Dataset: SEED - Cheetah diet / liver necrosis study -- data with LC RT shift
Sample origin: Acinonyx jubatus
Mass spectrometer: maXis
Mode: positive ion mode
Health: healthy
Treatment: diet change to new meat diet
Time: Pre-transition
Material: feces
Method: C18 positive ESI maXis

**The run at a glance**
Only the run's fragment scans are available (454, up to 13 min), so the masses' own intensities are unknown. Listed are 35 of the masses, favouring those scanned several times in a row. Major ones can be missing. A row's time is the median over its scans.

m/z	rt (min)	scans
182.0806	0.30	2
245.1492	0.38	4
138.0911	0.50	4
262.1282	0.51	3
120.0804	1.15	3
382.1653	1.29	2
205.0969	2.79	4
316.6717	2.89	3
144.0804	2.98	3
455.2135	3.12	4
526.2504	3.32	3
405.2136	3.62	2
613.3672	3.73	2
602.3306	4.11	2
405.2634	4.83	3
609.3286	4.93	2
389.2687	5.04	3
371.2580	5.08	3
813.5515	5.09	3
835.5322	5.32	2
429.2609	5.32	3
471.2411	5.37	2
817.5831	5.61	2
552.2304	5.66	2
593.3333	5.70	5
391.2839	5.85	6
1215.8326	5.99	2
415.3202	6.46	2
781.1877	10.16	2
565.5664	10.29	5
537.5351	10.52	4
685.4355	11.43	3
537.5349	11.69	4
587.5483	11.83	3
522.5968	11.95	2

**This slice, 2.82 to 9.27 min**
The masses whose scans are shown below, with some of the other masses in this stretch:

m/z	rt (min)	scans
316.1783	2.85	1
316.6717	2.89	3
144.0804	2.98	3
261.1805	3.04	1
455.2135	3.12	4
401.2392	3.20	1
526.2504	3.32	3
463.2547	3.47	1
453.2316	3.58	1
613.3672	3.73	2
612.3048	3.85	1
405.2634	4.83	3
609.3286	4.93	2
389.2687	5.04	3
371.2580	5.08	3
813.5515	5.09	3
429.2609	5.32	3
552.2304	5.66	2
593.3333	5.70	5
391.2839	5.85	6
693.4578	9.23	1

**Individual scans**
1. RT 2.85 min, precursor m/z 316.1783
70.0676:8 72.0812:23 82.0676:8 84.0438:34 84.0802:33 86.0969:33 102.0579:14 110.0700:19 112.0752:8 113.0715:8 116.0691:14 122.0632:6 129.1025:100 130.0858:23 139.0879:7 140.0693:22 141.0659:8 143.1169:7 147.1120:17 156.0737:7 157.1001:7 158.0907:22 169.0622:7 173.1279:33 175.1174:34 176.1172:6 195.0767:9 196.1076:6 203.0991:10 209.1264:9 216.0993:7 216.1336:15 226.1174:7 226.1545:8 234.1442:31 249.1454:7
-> Low-mass fragments fit 157.1001 C12H13+, 147.1120 C6H15N2O2+, 141.0659 C6H9N2O2+, 130.0858 C6H12NO2+, 129.1025 C6H13N2O+, 86.0969 C5H12N+, 84.0802 C5H10N+, 84.0438 C4H6NO+, 72.0812 C4H10N+. Often a marker: 86.0969 (leucine or isoleucine immonium), 84.0802 (lysine or pipecolate immonium), 84.0438 (glutamate or glutamine fragment); isomers are possible. No formula scored well. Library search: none.

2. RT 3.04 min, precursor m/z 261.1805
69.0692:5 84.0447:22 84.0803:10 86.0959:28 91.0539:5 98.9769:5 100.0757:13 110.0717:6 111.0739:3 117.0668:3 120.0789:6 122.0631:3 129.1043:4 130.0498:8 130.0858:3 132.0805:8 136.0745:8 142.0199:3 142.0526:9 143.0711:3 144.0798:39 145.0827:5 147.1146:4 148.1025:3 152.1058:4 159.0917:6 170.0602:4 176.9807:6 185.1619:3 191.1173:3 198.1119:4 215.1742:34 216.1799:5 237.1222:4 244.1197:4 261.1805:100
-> The ion is C12H25N2O4+. Confidence 0.92.
Annotated peaks: 261.1805 = C12H25N2O4+ (precursor) | 215.1742 = C11H23N2O2+ loss of CH2O2 | 198.1119 = C10H16NO3+ | 191.1173 = C11H15N2O+ | 159.0917 = C10H11N2+ | 152.1058 = C9H14NO+ | 144.0798 = C10H10N+ | 136.0745 = C8H10NO+ | 132.0805 = C9H10N+ | 130.0858 = C6H12NO2+ | 130.0498 = C5H8NO3+ | 100.0757 = C5H10NO+ | 91.0539 = C7H7+ | 86.0959 = C5H12N+ | 84.0803 = C5H10N+ | 84.0447 = C4H6NO+ | 69.0692 = C5H9+

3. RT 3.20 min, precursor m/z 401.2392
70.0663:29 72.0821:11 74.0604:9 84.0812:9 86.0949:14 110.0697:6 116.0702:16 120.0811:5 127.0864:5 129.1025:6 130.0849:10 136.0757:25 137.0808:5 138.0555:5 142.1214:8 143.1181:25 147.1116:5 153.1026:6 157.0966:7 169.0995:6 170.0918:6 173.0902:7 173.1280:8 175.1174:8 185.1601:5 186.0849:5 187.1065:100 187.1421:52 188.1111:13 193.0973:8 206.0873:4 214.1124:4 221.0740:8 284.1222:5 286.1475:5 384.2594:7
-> Likely formula C18H32N4O6 ([M+H]+, ion C18H33N4O6+). Confidence 0.89.
Annotated peaks: 284.1222 = C12H18N3O5+ | 193.0973 = C10H13N2O2+ | 187.1065 = C8H15N2O3+ | 173.1280 = C8H17N2O2+ | 170.0918 = C7H12N3O2+ | 157.0966 = C7H13N2O2+ | 153.1026 = C8H13N2O+ | 147.1116 = C6H15N2O2+ | 143.1181 = C7H15N2O+ | 142.1214 = C8H16NO+ | 138.0555 = C7H8NO2+ | 136.0757 = C8H10NO+ | 129.1025 = C6H13N2O+ | 127.0864 = C6H11N2O+ | 120.0811 = C8H10N+ | 116.0702 = C5H10NO2+ | 84.0812 = C5H10N+ | 74.0604 = C3H8NO+

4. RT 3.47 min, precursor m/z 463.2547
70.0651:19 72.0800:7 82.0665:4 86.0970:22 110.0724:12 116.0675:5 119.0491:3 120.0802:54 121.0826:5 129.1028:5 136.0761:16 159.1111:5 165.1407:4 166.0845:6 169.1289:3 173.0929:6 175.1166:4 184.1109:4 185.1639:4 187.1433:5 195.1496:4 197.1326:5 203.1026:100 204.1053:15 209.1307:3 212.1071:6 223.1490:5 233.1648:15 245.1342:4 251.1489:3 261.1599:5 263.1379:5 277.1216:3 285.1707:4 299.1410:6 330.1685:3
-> Likely formula C23H34N4O6 ([M+H]+, ion C23H35N4O6+). Confidence 0.95.
Annotated peaks: 263.1379 = C14H19N2O3+ | 261.1599 = C15H21N2O2+ | 233.1648 = C14H21N2O+ | 212.1071 = C14H14NO+ | 203.1026 = C8H15N2O4+ | 197.1326 = C15H17+ | 195.1496 = C11H19N2O+ | 187.1433 = C9H19N2O2+ | 185.1639 = C10H21N2O+ | 136.0761 = C8H10NO+ | 129.1028 = C6H13N2O+ | 120.0802 = C8H10N+ | 86.0970 = C5H12N+ | 72.0800 = C4H10N+ | 70.0651 = C4H8N+
Possible structures for C23H34N4O6 [M+H]+ (probability): 7% CCC(C)C(NC(=O)C(N)Cc1ccccc1)C(=O)N1CCCC1C(=O)NC(CO)C(=O)O (in silico) | 3% CC(C)CC(NC(=O)C(N)Cc1ccccc1)C(=O)N1CCCC1C(=O)NC(CO)C(=O)O (in silico) | 90% none of these

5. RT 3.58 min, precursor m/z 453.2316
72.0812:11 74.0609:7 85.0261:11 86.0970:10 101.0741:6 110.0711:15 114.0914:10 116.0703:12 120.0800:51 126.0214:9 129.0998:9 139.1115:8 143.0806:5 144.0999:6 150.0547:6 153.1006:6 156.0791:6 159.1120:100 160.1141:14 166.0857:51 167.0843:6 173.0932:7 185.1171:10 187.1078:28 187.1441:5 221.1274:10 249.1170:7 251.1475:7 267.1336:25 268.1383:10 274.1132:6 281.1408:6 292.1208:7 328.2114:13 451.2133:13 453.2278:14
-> Likely formula C21H32N4O7 ([M+H]+, ion C21H33N4O7+). Confidence 0.94.
Annotated peaks: 328.2114 = C17H30NO5+ | 267.1336 = C13H19N2O4+ | 251.1475 = C11H23O6+ | 221.1274 = C12H17N2O2+ | 187.1441 = C9H19N2O2+ | 187.1078 = C8H15N2O3+ | 185.1171 = C10H17O3+ | 167.0843 = C13H11+ | 166.0857 = C9H12NO2+ | 159.1120 = C7H15N2O2+ | 150.0547 = C8H8NO2+ | 143.0806 = C6H11N2O2+ | 139.1115 = C9H15O+ | 120.0800 = C8H10N+ | 116.0703 = C5H10NO2+ | 114.0914 = C6H12NO+ | 110.0711 = C5H8N3+ | 86.0970 = C5H12N+ | 72.0812 = C4H10N+
Possible structures for C21H32N4O7 [M+H]+ (probability): 16% CC(C)C(NC(=O)C(N)CO)C(=O)NC(C(=O)NC(Cc1ccccc1)C(=O)O)C(C)O (in silico) | 84% none of these

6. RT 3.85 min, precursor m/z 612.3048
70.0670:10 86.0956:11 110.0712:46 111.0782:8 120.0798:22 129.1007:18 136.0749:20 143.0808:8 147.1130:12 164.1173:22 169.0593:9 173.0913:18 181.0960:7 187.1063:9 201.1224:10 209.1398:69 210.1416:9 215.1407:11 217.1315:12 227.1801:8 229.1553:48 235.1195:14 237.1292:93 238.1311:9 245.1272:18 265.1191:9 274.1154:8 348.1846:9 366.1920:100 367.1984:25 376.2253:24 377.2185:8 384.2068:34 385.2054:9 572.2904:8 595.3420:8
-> Low-mass fragments fit 173.0913 C7H13N2O3+, 164.1173 C9H14N3+, 143.0808 C6H11N2O2+, 120.0798 C8H10N+, 86.0956 C5H12N+. Often a marker: 120.0798 (phenylalanine immonium); isomers are possible. No formula scored well. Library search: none.

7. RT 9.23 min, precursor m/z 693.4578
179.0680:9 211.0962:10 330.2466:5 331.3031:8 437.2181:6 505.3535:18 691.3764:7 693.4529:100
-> Ion formula probably C37H66NaO10+.
Annotated peaks: 693.4529 = C37H66NaO10+ (precursor) | 505.3535 = C30H49O6+ | 211.0962 = C11H15O4+ | 179.0680 = C8H12NaO3+

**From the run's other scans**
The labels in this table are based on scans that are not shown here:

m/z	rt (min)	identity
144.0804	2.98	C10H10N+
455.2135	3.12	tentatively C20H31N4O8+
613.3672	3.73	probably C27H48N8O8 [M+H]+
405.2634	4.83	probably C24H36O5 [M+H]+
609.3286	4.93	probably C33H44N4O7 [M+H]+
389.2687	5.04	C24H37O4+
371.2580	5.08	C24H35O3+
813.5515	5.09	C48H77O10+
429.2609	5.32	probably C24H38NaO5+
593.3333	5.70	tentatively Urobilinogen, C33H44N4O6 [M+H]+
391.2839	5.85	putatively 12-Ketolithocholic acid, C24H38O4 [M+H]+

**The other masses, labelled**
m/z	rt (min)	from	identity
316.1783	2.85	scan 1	unknown
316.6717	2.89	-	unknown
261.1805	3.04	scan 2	C12H25N2O4+
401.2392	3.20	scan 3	probably C18H32N4O6 [M+H]+
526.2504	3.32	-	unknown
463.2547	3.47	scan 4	probably C23H34N4O6 [M+H]+
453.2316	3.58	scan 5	probably C21H32N4O7 [M+H]+
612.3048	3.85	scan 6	unknown
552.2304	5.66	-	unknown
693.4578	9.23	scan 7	tentatively C37H66NaO10+